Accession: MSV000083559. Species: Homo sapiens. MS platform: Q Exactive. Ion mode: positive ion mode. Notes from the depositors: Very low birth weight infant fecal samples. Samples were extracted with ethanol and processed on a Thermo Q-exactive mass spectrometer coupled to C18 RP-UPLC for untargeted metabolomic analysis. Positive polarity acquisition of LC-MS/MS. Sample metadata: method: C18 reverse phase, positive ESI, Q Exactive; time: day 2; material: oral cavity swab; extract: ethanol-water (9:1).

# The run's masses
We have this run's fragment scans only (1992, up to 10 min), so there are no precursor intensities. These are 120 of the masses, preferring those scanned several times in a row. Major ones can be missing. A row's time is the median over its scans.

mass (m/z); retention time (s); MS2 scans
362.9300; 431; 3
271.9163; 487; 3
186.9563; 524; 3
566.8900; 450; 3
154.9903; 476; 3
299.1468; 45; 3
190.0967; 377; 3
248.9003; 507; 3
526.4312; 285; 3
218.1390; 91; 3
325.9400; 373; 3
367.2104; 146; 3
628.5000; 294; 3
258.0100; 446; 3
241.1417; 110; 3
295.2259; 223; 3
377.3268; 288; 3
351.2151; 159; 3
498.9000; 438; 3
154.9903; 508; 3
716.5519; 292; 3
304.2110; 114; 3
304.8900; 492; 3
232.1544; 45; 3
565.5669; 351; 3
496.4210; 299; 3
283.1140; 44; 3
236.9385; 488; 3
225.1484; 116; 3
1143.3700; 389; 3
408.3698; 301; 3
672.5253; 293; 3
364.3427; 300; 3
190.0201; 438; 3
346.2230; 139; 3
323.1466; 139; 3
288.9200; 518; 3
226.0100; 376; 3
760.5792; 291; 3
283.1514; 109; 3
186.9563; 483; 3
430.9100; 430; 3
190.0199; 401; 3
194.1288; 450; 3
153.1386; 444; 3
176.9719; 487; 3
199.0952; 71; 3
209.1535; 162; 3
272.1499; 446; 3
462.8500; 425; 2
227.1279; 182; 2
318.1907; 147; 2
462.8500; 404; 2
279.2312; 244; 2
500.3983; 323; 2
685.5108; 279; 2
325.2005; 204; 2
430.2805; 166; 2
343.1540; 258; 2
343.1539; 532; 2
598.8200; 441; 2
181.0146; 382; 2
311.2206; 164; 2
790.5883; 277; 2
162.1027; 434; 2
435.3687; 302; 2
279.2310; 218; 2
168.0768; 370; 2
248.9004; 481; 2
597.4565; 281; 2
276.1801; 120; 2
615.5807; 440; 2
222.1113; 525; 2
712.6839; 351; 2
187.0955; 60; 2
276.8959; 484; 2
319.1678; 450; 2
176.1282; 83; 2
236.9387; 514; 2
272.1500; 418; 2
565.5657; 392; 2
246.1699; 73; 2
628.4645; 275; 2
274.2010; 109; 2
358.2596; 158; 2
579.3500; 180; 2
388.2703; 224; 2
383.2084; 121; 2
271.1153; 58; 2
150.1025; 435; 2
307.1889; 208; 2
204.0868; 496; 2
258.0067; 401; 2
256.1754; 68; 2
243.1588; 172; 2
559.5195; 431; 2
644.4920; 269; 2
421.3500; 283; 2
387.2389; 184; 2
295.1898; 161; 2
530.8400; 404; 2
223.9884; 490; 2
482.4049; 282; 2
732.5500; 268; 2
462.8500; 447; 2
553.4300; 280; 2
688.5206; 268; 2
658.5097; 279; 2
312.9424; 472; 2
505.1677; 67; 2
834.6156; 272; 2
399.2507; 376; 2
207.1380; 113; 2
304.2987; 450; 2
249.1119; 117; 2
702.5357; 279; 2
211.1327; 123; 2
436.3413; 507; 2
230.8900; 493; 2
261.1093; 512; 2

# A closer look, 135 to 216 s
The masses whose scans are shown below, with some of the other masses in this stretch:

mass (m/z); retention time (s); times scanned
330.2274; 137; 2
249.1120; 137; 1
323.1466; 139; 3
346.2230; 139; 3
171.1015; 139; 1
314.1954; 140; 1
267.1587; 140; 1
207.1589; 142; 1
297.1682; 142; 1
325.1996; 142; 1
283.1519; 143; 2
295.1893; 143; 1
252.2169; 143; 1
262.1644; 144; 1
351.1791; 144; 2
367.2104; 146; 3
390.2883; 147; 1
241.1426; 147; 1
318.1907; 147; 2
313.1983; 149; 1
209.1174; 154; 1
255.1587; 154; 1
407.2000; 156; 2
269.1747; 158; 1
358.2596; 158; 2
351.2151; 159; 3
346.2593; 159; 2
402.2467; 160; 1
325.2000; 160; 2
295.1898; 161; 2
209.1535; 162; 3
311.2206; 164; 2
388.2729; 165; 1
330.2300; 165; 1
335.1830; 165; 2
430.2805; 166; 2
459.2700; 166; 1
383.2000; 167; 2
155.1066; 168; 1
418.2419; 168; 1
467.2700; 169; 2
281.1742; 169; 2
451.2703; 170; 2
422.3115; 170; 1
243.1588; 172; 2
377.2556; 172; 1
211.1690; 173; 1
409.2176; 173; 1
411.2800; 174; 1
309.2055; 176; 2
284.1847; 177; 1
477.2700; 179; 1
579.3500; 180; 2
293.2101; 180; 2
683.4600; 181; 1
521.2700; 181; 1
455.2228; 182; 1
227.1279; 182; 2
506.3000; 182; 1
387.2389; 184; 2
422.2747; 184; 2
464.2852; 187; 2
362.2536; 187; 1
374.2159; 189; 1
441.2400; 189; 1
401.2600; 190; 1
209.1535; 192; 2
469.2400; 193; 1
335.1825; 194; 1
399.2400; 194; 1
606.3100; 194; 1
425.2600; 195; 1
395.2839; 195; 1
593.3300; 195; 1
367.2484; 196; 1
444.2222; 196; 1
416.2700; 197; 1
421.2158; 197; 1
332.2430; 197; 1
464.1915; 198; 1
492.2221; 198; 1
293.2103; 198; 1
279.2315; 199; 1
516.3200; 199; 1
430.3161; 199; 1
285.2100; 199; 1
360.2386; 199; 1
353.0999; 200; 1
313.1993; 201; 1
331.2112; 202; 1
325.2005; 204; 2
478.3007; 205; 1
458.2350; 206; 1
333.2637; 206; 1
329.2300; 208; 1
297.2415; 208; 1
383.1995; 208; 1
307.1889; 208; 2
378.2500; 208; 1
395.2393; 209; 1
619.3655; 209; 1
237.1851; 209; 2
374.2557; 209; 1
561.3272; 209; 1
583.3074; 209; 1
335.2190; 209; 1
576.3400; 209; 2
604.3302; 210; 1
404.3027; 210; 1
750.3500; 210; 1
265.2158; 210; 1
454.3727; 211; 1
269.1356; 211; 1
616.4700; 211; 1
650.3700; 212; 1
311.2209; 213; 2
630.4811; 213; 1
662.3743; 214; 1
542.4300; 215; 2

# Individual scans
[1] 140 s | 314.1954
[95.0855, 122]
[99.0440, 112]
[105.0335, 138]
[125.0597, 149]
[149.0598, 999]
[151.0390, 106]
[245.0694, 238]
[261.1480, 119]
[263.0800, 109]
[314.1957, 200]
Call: Ion formula probably C16H28NO5+.
Annotated peaks:
  m/z 314.1957 precursor
  m/z 261.1480 C16H21O3+
  m/z 151.0390 C8H7O3+
  m/z 149.0598 C9H9O2+
  m/z 125.0597 C7H9O2+
  m/z 105.0335 C7H5O+
  m/z 99.0440 C5H7O2+
  m/z 95.0855 C7H11+

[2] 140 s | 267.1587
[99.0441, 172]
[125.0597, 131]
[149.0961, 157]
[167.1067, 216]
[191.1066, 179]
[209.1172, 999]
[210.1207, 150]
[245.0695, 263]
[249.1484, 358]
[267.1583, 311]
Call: C15H23O4+; most likely C15H22O4 as [M+H]+. No structure assigned.
Annotated peaks:
  m/z 267.1583 precursor
  m/z 249.1484 C15H21O3+
  m/z 209.1172 C12H17O3+
  m/z 191.1066 C12H15O2+
  m/z 167.1067 C10H15O2+
  m/z 149.0961 C10H13O+
  m/z 125.0597 C7H9O2+
  m/z 99.0441 C5H7O2+

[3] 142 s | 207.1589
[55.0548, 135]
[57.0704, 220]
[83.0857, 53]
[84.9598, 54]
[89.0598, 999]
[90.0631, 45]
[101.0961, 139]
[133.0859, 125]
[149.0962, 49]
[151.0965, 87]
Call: [M+H]+ of C10H22O4, probably Triethylene glycol monobutyl ether, CCCCOCCOCCOCCO. Likely class: Organooxygen compounds.
Chance of each structure for C10H22O4 [M+H]+:
  Triethylene glycol monobutyl ether, CCCCOCCOCCOCCO: 87%
  something else: 13%
Annotated peaks:
  m/z 151.0965 C6H15O4+ (piece *OCCOCCOCCO)
  m/z 133.0859 C6H13O3+ (piece *CCOCCOCCO)
  m/z 101.0961 C6H13O+ (piece *CCOCCCC)
  m/z 89.0598 C4H9O2+ (piece *CCOCCO)
  m/z 83.0857 C6H11+
  m/z 57.0704 C4H9+ (piece *CCCC)
  m/z 55.0548 C4H7+

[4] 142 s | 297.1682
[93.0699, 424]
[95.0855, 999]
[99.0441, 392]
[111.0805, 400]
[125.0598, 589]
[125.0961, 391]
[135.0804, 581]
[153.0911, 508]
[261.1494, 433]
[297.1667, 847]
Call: By mass alone: 95.0855 C7H11+, 93.0699 C7H9+. Ranked ion formulas (unconfirmed): C16H25O5+ 0.34. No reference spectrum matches. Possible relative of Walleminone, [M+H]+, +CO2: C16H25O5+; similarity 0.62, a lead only.

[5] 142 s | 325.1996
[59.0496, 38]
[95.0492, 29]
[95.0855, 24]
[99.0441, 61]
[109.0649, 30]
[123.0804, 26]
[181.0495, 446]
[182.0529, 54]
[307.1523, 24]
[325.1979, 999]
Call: Ranked ion formulas (unconfirmed): C18H29O5+ 0.71. Under C18H29O5+: fragment formulas: 181.0495 C9H9O4+, 123.0804 C8H11O+, 109.0649 C7H9O+, 99.0441 C5H7O2+, 95.0855 C7H11+, 95.0492 C6H7O+, 59.0496 C3H7O+. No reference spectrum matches.

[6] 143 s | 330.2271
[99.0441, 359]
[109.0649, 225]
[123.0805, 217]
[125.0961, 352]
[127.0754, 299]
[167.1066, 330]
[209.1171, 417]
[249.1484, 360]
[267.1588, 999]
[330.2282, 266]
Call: C17H32NO5+; most likely C17H28O5 as [M+NH4]+. No structure assigned.
Chance of each structure for C17H28O5 [M+NH4]+:
  Arteether, CCOC1OC2OC3(C)CCC4C(C)CCC(C1C)C24OO3: 22%
  something else: 78%
Annotated peaks:
  m/z 330.2282 precursor
  m/z 267.1588 C15H23O4+
  m/z 249.1484 C15H21O3+
  m/z 167.1066 C10H15O2+
  m/z 127.0754 C7H11O2+
  m/z 125.0961 C8H13O+
  m/z 123.0805 C8H11O+
  m/z 109.0649 C7H9O+
  m/z 99.0441 C5H7O2+

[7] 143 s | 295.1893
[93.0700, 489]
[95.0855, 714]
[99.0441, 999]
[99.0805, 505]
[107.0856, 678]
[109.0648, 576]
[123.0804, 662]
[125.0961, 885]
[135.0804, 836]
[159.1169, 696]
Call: C17H27O4+; most likely C17H26O4 as [M+H]+. No structure assigned.
Annotated peaks:
  m/z 159.1169 C12H15+
  m/z 135.0804 C9H11O+
  m/z 125.0961 C8H13O+
  m/z 123.0804 C8H11O+
  m/z 109.0648 C7H9O+
  m/z 107.0856 C8H11+
  m/z 99.0805 C6H11O+
  m/z 99.0441 C5H7O2+
  m/z 95.0855 C7H11+
  m/z 93.0700 C7H9+

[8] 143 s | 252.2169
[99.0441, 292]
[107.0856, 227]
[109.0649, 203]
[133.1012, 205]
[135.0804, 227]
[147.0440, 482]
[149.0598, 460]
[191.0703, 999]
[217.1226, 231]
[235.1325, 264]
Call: Ion formula probably C12H30NO4+. This spectrum alone may not be enough to confirm it. Some main peaks are unassigned, so the spectrum may be mixed.

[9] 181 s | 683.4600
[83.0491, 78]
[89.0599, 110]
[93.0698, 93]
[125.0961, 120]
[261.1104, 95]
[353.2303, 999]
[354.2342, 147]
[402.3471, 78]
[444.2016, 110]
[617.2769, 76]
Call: By mass alone: 93.0698 C7H9+, 89.0599 C4H9O2+. Ranked ion formulas (unconfirmed): C33H68N2O10P+ 0.11; C38H64N2NaO7+ 0.08. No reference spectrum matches.

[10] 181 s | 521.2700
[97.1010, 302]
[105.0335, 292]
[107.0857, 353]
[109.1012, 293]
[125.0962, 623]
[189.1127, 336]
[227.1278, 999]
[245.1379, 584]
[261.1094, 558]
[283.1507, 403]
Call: By mass alone: 109.1012 C8H13+, 107.0857 C8H11+, 97.1010 C7H13+. Ranked ion formulas (unconfirmed): C23H41N2O11+ 0.13. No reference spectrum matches.

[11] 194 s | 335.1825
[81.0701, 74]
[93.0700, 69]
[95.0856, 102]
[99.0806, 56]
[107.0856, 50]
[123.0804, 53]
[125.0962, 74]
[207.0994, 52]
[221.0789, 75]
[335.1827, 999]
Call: C17H28NaO5+; most likely C17H28O5 as [M+Na]+. No structure assigned. This scan alone may not settle the call.
Annotated peaks:
  m/z 335.1827 precursor
  m/z 221.0789 C10H14NaO4+
  m/z 207.0994 C10H16NaO3+
  m/z 125.0962 C8H13O+
  m/z 123.0804 C8H11O+
  m/z 107.0856 C8H11+
  m/z 99.0806 C6H11O+
  m/z 95.0856 C7H11+
  m/z 93.0700 C7H9+
  m/z 81.0701 C6H9+

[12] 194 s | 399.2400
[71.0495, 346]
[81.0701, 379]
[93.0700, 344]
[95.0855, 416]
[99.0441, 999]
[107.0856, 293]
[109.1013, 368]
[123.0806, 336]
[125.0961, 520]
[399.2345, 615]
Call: By mass alone: 109.1013 C8H13+, 107.0856 C8H11+, 95.0855 C7H11+, 93.0700 C7H9+, 81.0701 C6H9+. Ranked ion formulas (unconfirmed): C21H35O7+ 0.20. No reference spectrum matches.

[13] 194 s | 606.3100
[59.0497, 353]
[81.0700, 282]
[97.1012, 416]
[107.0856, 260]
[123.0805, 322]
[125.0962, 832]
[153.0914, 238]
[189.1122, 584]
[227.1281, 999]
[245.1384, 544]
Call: By mass alone: 107.0856 C8H11+, 97.1012 C7H13+, 81.0700 C6H9+, 59.0497 C3H7O+. Ranked ion formulas (unconfirmed): C28H48NO13+ 0.26. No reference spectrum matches.

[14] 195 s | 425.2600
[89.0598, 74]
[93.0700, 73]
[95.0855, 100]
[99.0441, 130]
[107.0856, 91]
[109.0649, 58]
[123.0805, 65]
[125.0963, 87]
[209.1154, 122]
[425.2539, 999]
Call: By mass alone: 107.0856 C8H11+, 95.0855 C7H11+, 93.0700 C7H9+, 89.0598 C4H9O2+. No formula scored well. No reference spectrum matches.

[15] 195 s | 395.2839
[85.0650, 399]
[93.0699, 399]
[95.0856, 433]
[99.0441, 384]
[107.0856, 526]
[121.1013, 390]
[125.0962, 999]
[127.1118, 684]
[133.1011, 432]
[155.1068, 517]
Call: By mass alone: 133.1011 C10H13+, 121.1013 C9H13+, 107.0856 C8H11+, 95.0856 C7H11+, 93.0699 C7H9+. No formula scored well. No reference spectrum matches.

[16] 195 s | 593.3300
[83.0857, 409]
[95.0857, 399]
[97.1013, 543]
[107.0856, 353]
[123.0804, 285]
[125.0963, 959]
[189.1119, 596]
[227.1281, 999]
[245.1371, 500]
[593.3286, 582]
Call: C32H49O10+; most likely C16H24O5 as [2M+H]+. No structure assigned. Another ion of the same compound would help confirm this.
Annotated peaks:
  m/z 593.3286 precursor
  m/z 245.1371 C12H21O5+
  m/z 227.1281 C12H19O4+
  m/z 189.1119 C9H17O4+
  m/z 125.0963 C8H13O+
  m/z 123.0804 C8H11O+
  m/z 107.0856 C8H11+
  m/z 97.1013 C7H13+
  m/z 95.0857 C7H11+
  m/z 83.0857 C6H11+

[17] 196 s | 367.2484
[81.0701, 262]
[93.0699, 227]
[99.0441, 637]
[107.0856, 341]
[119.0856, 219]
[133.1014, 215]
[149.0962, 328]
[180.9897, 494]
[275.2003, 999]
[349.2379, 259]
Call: Tentatively the lipid MG 18:4;O (C21H34O5, [M+H]+).
Annotated peaks:
  m/z 349.2379 C21H33O4+
  m/z 275.2003 C18H27O2+
  m/z 149.0962 C10H13O+
  m/z 133.1014 C10H13+
  m/z 119.0856 C9H11+
  m/z 107.0856 C8H11+
  m/z 99.0441 C5H7O2+
  m/z 93.0699 C7H9+
  m/z 81.0701 C6H9+

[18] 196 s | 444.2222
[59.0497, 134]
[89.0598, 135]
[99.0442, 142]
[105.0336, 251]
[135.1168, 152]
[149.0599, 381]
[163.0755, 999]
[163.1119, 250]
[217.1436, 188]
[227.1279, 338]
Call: C21H34NO9+; most likely C21H30O9 as [M+NH4]+. No structure assigned. This scan alone may not settle the call.
Annotated peaks:
  m/z 227.1279 C12H19O4+
  m/z 217.1436 C11H21O4+
  m/z 163.1119 C11H15O+
  m/z 163.0755 C10H11O2+
  m/z 149.0599 C9H9O2+
  m/z 135.1168 C10H15+
  m/z 105.0336 C7H5O+
  m/z 99.0442 C5H7O2+
  m/z 89.0598 C4H9O2+
  m/z 59.0497 C3H7O+

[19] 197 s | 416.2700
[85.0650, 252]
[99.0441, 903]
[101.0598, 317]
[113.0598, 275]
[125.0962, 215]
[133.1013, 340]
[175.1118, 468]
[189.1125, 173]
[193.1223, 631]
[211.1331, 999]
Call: By mass alone: 133.1013 C10H13+. No formula scored well. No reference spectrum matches.

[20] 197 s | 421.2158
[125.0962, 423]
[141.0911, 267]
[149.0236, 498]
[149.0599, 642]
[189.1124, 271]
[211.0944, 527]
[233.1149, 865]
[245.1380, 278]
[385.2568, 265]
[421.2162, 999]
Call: No formula scored well. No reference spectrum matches.

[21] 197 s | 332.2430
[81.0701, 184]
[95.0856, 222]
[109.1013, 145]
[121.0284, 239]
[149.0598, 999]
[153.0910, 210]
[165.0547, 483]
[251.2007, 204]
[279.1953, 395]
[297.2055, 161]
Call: [M+NH4]+ of C17H30O5; a weak lead is 5-oxoheptadecanedioic acid, O=C(O)CCCCCCCCCCCC(=O)CCCC(=O)O or something close to it.
Annotated peaks:
  m/z 297.2055 C17H29O4+
  m/z 279.1953 C17H27O3+
  m/z 251.2007 C16H27O2+
  m/z 165.0547 C9H9O3+
  m/z 153.0910 C9H13O2+
  m/z 149.0598 C9H9O2+
  m/z 121.0284 C7H5O2+
  m/z 109.1013 C8H13+
  m/z 95.0856 C7H11+
  m/z 81.0701 C6H9+

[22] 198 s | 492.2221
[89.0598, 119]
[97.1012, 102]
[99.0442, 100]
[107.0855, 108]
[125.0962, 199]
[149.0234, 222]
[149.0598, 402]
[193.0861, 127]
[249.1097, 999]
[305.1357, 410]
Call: C25H34NO9+; most likely C25H30O9 as [M+NH4]+. No structure assigned. This scan alone may not settle the call.
Annotated peaks:
  m/z 193.0861 C11H13O3+
  m/z 149.0598 C9H9O2+
  m/z 149.0234 C8H5O3+
  m/z 125.0962 C8H13O+
  m/z 107.0855 C8H11+
  m/z 99.0442 C5H7O2+
  m/z 97.1012 C7H13+
  m/z 89.0598 C4H9O2+

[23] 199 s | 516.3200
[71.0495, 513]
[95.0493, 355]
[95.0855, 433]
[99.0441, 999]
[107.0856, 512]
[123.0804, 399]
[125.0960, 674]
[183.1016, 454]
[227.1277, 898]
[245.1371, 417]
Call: Ion formula probably C26H46NO9+.
Chance of each structure for C26H42O9 [M+NH4]+:
  Pseudomonic acid D, CC(=CC(=O)OCCCCC=CCCC(=O)O)CC1OCC(CC2OC2C(C)C(C)O)C(O)C1O: 43%
  something else: 57%
Annotated peaks:
  m/z 245.1371 C12H21O5+
  m/z 227.1277 C12H19O4+
  m/z 183.1016 C10H15O3+
  m/z 125.0960 C8H13O+
  m/z 123.0804 C8H11O+
  m/z 107.0856 C8H11+
  m/z 99.0441 C5H7O2+
  m/z 95.0855 C7H11+
  m/z 95.0493 C6H7O+
  m/z 71.0495 C4H7O+

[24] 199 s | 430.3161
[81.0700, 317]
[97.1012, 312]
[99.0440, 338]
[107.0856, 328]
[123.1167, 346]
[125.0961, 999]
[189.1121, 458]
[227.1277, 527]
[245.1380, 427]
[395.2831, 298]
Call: C23H44NO6+; most likely C23H40O6 as [M+NH4]+. No structure assigned. This scan alone may not settle the call.
Annotated peaks:
  m/z 245.1380 C12H21O5+
  m/z 227.1277 C12H19O4+
  m/z 189.1121 C9H17O4+
  m/z 125.0961 C8H13O+
  m/z 123.1167 C9H15+
  m/z 107.0856 C8H11+
  m/z 99.0440 C5H7O2+
  m/z 97.1012 C7H13+
  m/z 81.0700 C6H9+

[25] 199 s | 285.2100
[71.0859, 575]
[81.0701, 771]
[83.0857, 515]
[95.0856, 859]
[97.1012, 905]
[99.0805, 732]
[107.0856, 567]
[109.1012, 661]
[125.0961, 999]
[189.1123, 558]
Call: By mass alone: 109.1012 C8H13+, 107.0856 C8H11+, 97.1012 C7H13+, 95.0856 C7H11+, 83.0857 C6H11+, 81.0701 C6H9+, 71.0859 C5H11+. No formula scored well. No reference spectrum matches.

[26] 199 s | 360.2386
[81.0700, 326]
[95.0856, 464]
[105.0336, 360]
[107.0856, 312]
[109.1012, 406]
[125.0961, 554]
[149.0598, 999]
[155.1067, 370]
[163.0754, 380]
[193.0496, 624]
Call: C18H34NO6+; most likely C18H30O6 as [M+NH4]+. No structure assigned.
Annotated peaks:
  m/z 193.0496 C10H9O4+
  m/z 163.0754 C10H11O2+
  m/z 155.1067 C9H15O2+
  m/z 149.0598 C9H9O2+
  m/z 125.0961 C8H13O+
  m/z 109.1012 C8H13+
  m/z 107.0856 C8H11+
  m/z 105.0336 C7H5O+
  m/z 95.0856 C7H11+
  m/z 81.0700 C6H9+

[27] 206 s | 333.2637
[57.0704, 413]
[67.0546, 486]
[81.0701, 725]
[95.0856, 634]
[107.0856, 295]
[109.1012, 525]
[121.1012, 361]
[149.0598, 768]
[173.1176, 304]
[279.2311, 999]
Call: [M+H]+ of C18H36O5; a weak lead is 9,10,11-trihydroxyoctadecanoic acid, CCCCCCCC(O)C(O)C(O)CCCCCCCC(=O)O or something close to it. Likely class: Fatty Acyls.
Chance of each structure for C18H36O5 [M+H]+:
  9,10,11-trihydroxyoctadecanoic acid, CCCCCCCC(O)C(O)C(O)CCCCCCCC(=O)O: 12%
  Isophloionolic acid, O=C(O)CCCCCCCC(O)C(O)CCCCCCCCO: 5%
  9,10,12-trihydroxyoctadecanoic acid, CCCCCCC(O)CC(O)C(O)CCCCCCCC(=O)O: 3%
  something else: 80%
Annotated peaks:
  m/z 279.2311 C18H31O2+
  m/z 173.1176 C9H17O3+
  m/z 121.1012 C9H13+
  m/z 109.1012 C8H13+
  m/z 107.0856 C8H11+
  m/z 95.0856 C7H11+
  m/z 81.0701 C6H9+
  m/z 67.0546 C5H7+
  m/z 57.0704 C4H9+

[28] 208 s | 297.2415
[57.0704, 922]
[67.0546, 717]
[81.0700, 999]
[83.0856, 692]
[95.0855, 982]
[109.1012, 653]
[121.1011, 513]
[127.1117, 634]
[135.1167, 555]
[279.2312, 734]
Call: Appears at about the same time as scan 27, and together they fit one molecule, C18H36O5, as [M+H]+ there and [M+H-2H2O]+ here. So this ion is probably C18H33O3+.
Annotated peaks:
  m/z 279.2312 C18H31O2+
  m/z 135.1167 C10H15+
  m/z 127.1117 C8H15O+
  m/z 121.1011 C9H13+
  m/z 109.1012 C8H13+
  m/z 95.0855 C7H11+
  m/z 83.0856 C6H11+
  m/z 81.0700 C6H9+
  m/z 67.0546 C5H7+
  m/z 57.0704 C4H9+

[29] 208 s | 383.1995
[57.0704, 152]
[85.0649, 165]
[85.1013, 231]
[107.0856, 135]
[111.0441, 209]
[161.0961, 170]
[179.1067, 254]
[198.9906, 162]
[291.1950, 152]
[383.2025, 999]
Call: By mass alone: 107.0856 C8H11+, 85.1013 C6H13+, 57.0704 C4H9+. Ranked ion formulas (unconfirmed): C27H27O2+ 0.44; C19H31N2O4S+ 0.11. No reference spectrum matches.

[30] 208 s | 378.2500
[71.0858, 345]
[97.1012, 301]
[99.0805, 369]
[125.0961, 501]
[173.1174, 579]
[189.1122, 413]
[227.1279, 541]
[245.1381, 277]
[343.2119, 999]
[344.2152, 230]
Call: Ion formula probably C18H36NO7+.
Annotated peaks:
  m/z 343.2119 C18H31O6+
  m/z 245.1381 C12H21O5+
  m/z 189.1122 C9H17O4+
  m/z 173.1174 C9H17O3+
  m/z 125.0961 C8H13O+
  m/z 99.0805 C6H11O+
  m/z 97.1012 C7H13+
  m/z 71.0858 C5H11+

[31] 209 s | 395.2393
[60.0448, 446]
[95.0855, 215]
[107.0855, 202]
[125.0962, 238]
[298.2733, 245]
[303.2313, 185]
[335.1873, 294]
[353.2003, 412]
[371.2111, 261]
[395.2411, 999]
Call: By mass alone: 107.0855 C8H11+, 95.0855 C7H11+, 60.0448 C2H6NO+. No formula scored well. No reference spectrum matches.

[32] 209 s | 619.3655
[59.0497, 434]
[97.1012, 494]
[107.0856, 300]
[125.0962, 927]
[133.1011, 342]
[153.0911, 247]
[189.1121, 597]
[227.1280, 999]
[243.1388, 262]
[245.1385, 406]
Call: Ion formula probably C31H55O12+. Another ion of the same compound would help confirm this.
Annotated peaks:
  m/z 245.1385 C12H21O5+
  m/z 243.1388 C16H19O2+
  m/z 227.1280 C12H19O4+
  m/z 189.1121 C9H17O4+
  m/z 153.0911 C9H13O2+
  m/z 133.1011 C10H13+
  m/z 125.0962 C8H13O+
  m/z 107.0856 C8H11+
  m/z 97.1012 C7H13+
  m/z 59.0497 C3H7O+

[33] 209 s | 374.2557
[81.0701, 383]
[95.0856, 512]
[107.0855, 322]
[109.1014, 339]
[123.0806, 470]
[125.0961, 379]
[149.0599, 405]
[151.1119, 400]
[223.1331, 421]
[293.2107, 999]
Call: C19H36NO6+; most likely C19H32O6 as [M+NH4]+. No structure assigned.
Annotated peaks:
  m/z 293.2107 C18H29O3+
  m/z 151.1119 C10H15O+
  m/z 149.0599 C9H9O2+
  m/z 125.0961 C8H13O+
  m/z 123.0806 C8H11O+
  m/z 109.1014 C8H13+
  m/z 107.0855 C8H11+
  m/z 95.0856 C7H11+
  m/z 81.0701 C6H9+

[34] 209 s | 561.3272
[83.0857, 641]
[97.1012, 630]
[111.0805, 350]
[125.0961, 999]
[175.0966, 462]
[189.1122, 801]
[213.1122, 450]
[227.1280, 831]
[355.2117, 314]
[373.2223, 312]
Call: Ion formula probably C28H49O11+.
Annotated peaks:
  m/z 373.2223 C19H33O7+
  m/z 355.2117 C19H31O6+
  m/z 227.1280 C12H19O4+
  m/z 213.1122 C11H17O4+
  m/z 189.1122 C9H17O4+
  m/z 175.0966 C8H15O4+
  m/z 125.0961 C8H13O+
  m/z 111.0805 C7H11O+
  m/z 97.1012 C7H13+
  m/z 83.0857 C6H11+

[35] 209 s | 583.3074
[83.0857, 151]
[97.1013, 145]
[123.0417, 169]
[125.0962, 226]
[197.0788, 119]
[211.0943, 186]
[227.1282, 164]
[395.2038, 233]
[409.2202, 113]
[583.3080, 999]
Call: Ion formula probably C28H48NaO11+.
Annotated peaks:
  m/z 583.3080 precursor
  m/z 227.1282 C12H19O4+
  m/z 211.0943 C9H16NaO4+
  m/z 197.0788 C8H14NaO4+
  m/z 125.0962 C8H13O+
  m/z 123.0417 C5H8NaO2+
  m/z 97.1013 C7H13+
  m/z 83.0857 C6H11+

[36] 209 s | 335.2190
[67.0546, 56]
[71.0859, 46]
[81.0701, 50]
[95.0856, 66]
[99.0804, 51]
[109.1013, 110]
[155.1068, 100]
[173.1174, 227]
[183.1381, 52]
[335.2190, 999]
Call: By mass alone: 109.1013 C8H13+, 95.0856 C7H11+, 81.0701 C6H9+, 71.0859 C5H11+, 67.0546 C5H7+. Ranked ion formulas (unconfirmed): C15H31N2O6+ 0.20; C18H32NaO4+ 0.16. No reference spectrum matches.

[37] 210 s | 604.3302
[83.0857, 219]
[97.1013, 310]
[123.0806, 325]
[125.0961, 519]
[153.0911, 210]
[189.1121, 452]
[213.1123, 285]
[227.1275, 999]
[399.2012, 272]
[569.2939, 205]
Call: C29H50NO12+; most likely C29H46O12 as [M+NH4]+. No structure assigned. This scan alone may not settle the call.
Annotated peaks:
  m/z 569.2939 C29H45O11+
  m/z 399.2012 C20H31O8+
  m/z 227.1275 C12H19O4+
  m/z 213.1123 C11H17O4+
  m/z 189.1121 C9H17O4+
  m/z 153.0911 C9H13O2+
  m/z 125.0961 C8H13O+
  m/z 123.0806 C8H11O+
  m/z 97.1013 C7H13+
  m/z 83.0857 C6H11+

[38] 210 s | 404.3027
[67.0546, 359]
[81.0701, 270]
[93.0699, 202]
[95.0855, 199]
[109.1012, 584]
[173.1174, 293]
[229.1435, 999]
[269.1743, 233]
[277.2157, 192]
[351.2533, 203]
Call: C21H42NO6+; most likely C21H38O6 as [M+NH4]+. No structure assigned.
Annotated peaks:
  m/z 351.2533 C21H35O4+
  m/z 277.2157 C18H29O2+
  m/z 229.1435 C12H21O4+
  m/z 173.1174 C9H17O3+
  m/z 109.1012 C8H13+
  m/z 95.0855 C7H11+
  m/z 93.0699 C7H9+
  m/z 81.0701 C6H9+
  m/z 67.0546 C5H7+

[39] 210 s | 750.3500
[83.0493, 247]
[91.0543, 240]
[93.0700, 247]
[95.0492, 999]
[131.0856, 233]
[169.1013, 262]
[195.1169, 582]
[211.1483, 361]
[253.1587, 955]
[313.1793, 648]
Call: C34H56NO17+; most likely C34H52O17 as [M+NH4]+. No structure assigned.
Annotated peaks:
  m/z 313.1793 C20H25O3+
  m/z 253.1587 C18H21O+
  m/z 211.1483 C16H19+
  m/z 195.1169 C15H15+
  m/z 169.1013 C13H13+
  m/z 131.0856 C10H11+
  m/z 95.0492 C6H7O+
  m/z 93.0700 C7H9+
  m/z 91.0543 C7H7+
  m/z 83.0493 C5H7O+

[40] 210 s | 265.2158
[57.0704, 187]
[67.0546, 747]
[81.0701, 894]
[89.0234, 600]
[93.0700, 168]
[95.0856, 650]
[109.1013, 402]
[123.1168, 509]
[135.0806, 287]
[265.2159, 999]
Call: Ion formula C17H29O2+; adduct and structure open.
Annotated peaks:
  m/z 265.2159 precursor
  m/z 135.0806 C9H11O+
  m/z 123.1168 C9H15+
  m/z 109.1013 C8H13+
  m/z 95.0856 C7H11+
  m/z 93.0700 C7H9+
  m/z 81.0701 C6H9+
  m/z 67.0546 C5H7+
  m/z 57.0704 C4H9+

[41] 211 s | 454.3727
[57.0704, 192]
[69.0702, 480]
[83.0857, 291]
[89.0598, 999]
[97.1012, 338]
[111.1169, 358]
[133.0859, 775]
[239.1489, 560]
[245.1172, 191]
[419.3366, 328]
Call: C23H52NO7+; most likely C23H48O7 as [M+NH4]+. No structure assigned.
Annotated peaks:
  m/z 419.3366 C23H47O6+
  m/z 239.1489 C10H23O6+
  m/z 133.0859 C6H13O3+
  m/z 111.1169 C8H15+
  m/z 97.1012 C7H13+
  m/z 89.0598 C4H9O2+
  m/z 83.0857 C6H11+
  m/z 69.0702 C5H9+
  m/z 57.0704 C4H9+

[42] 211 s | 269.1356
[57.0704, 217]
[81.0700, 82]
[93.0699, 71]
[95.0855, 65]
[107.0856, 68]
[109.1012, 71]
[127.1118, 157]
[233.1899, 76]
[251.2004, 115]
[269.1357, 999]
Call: Ion formula probably C12H22NaO5+.
Annotated peaks:
  m/z 269.1357 precursor
  m/z 127.1118 C8H15O+
  m/z 109.1012 C8H13+
  m/z 107.0856 C8H11+
  m/z 95.0855 C7H11+
  m/z 93.0699 C7H9+
  m/z 81.0700 C6H9+
  m/z 57.0704 C4H9+

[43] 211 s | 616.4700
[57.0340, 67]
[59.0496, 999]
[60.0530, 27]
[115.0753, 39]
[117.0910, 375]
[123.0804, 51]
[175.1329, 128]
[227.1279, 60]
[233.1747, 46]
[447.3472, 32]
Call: Ranked ion formulas (unconfirmed): C34H67NO6P+ 0.50. If right, neutral C34H66NO6P, [M+H]+. Under C34H67NO6P+: assigned ions: 175.1329 C9H19O3+, 123.0804 C8H11O+, 117.0910 C6H13O2+, 59.0496 C3H7O+, 57.0340 C3H5O+. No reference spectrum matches.

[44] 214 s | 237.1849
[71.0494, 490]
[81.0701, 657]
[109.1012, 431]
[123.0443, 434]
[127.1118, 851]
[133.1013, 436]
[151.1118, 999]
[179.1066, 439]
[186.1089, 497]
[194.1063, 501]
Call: C15H25O2+; most likely C15H24O2 as [M+H]+. No structure assigned.
Annotated peaks:
  m/z 179.1066 C11H15O2+
  m/z 151.1118 C10H15O+
  m/z 133.1013 C10H13+
  m/z 127.1118 C8H15O+
  m/z 123.0443 C7H7O2+
  m/z 109.1012 C8H13+
  m/z 81.0701 C6H9+
  m/z 71.0494 C4H7O+

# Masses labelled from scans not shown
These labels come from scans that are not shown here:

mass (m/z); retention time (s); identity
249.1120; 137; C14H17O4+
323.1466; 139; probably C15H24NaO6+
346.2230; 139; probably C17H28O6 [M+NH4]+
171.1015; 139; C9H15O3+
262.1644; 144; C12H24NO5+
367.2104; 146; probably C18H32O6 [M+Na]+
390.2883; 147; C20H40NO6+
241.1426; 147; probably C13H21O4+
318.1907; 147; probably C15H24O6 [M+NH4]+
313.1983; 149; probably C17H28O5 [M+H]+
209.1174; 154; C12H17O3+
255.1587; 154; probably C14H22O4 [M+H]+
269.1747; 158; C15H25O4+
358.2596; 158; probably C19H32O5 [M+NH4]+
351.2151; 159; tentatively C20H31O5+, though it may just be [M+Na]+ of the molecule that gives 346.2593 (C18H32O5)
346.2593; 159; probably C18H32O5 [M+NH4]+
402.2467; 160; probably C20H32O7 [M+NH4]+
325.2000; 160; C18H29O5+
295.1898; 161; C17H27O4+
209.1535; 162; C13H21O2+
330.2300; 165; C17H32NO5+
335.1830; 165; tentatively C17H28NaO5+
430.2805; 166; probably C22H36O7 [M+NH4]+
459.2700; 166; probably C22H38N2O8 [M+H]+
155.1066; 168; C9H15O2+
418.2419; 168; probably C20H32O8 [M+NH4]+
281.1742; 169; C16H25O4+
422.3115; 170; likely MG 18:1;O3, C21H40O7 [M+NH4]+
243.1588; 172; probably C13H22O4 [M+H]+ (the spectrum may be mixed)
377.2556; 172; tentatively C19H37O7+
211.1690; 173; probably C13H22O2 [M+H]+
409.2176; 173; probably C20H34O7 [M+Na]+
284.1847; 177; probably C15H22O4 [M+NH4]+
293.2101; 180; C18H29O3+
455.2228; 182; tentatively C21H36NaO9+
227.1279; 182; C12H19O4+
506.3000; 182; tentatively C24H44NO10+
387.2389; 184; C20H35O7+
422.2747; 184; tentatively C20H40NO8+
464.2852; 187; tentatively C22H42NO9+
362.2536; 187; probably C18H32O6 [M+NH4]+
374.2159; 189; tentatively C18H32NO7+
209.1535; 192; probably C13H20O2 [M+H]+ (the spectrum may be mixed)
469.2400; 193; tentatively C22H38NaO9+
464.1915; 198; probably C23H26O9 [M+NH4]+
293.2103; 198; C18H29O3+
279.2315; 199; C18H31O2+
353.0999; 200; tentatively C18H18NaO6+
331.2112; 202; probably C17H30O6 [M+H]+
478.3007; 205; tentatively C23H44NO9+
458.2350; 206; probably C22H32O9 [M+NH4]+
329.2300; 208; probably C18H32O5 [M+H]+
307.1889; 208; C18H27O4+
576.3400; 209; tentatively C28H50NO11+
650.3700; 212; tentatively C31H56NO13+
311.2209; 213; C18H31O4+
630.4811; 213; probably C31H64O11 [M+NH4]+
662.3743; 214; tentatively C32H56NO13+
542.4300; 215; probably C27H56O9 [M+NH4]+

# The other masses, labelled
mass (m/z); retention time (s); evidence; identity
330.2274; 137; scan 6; probably C17H28O5 [M+NH4]+
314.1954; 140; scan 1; tentatively C16H28NO5+
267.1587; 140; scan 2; probably C15H22O4 [M+H]+
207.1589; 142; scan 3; likely Triethylene glycol monobutyl ether, C10H22O4 [M+H]+, usually a lab contaminant
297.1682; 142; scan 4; unknown
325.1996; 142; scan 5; unknown
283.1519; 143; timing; probably [M+H-H2O]+ of the molecule that gives 318.1907 (C15H24O6)
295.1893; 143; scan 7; probably C17H26O4 [M+H]+
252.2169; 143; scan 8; tentatively C12H30NO4+ (the spectrum may be mixed)
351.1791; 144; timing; probably [M+Na]+ of the molecule that gives 346.2230 (C17H28O6)
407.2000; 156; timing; probably [M+Na]+ of the molecule that gives 402.2467 (C20H32O7)
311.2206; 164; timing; probably [M+H-H2O]+ of the molecule that gives 346.2593 (C18H32O5)
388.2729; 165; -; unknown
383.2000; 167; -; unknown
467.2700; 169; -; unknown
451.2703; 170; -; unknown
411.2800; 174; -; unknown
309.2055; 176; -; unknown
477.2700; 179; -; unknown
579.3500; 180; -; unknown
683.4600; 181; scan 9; unknown
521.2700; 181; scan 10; unknown
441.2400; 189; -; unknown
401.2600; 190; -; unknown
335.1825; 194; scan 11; probably C17H28O5 [M+Na]+
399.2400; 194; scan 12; unknown
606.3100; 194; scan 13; unknown
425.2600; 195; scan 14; unknown
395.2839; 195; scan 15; unknown
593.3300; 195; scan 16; probably C16H24O5 [2M+H]+
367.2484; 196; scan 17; tentatively MG 18:4;O, C21H34O5 [M+H]+
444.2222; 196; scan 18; probably C21H30O9 [M+NH4]+
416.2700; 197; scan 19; unknown
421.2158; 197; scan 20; unknown
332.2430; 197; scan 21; tentatively 5-oxoheptadecanedioic acid or an isomer, C17H30O5 [M+NH4]+
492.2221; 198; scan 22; probably C25H30O9 [M+NH4]+
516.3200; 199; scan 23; tentatively C26H46NO9+
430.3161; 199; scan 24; probably C23H40O6 [M+NH4]+
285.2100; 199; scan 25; unknown
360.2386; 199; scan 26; probably C18H30O6 [M+NH4]+
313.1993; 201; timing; probably [M+H-H2O]+ of the molecule that gives 331.2112 (C17H30O6)
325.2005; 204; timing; probably [M+H-H2O]+ of the molecule that gives 360.2386 (C18H30O6)
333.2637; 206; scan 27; tentatively 9,10,11-trihydroxyoctadecanoic acid or an isomer, C18H36O5 [M+H]+
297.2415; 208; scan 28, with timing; probably [M+H-2H2O]+ of the molecule that gives 333.2637 (tentatively 9,10,11-trihydroxyoctadecanoic acid or an isomer)
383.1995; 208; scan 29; unknown
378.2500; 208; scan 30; tentatively C18H36NO7+
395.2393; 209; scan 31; unknown
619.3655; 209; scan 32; tentatively C31H55O12+
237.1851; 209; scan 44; probably C15H24O2 [M+H]+
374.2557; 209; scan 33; probably C19H32O6 [M+NH4]+
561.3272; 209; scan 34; tentatively C28H49O11+
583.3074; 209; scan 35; tentatively C28H48NaO11+
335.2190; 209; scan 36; unknown
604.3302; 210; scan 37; probably C29H46O12 [M+NH4]+
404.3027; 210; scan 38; probably C21H38O6 [M+NH4]+
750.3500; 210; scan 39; probably C34H52O17 [M+NH4]+
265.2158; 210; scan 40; C17H29O2+
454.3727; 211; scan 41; probably C23H48O7 [M+NH4]+
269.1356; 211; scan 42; tentatively C12H22NaO5+
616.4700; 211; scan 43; unknown

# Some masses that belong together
- At 139 s, 2 masses probably come from one molecule, C17H28O6: 346.2230 [M+NH4]+ and 351.1791 [M+Na]+.
- At 147 s, 2 masses probably come from one molecule, C15H24O6: 318.1907 [M+NH4]+ and 283.1519 [M+H-H2O]+.
- At 159 s, 2 masses probably come from one molecule, C18H32O5: 346.2593 [M+NH4]+ and 311.2206 [M+H-H2O]+.
- At 160 s, 2 masses probably come from one molecule, C20H32O7: 402.2467 [M+NH4]+ and 407.2000 [M+Na]+.
- At 199 s, 2 masses probably come from one molecule, C18H30O6: 360.2386 [M+NH4]+ and 325.2005 [M+H-H2O]+.
- At 202 s, 2 masses probably come from one molecule, C17H30O6: 331.2112 [M+H]+ and 313.1993 [M+H-H2O]+.
- At 206 s, 2 masses probably come from one molecule, tentatively 9,10,11-trihydroxyoctadecanoic acid or an isomer (C18H36O5): 333.2637 [M+H]+ and 297.2415 [M+H-2H2O]+.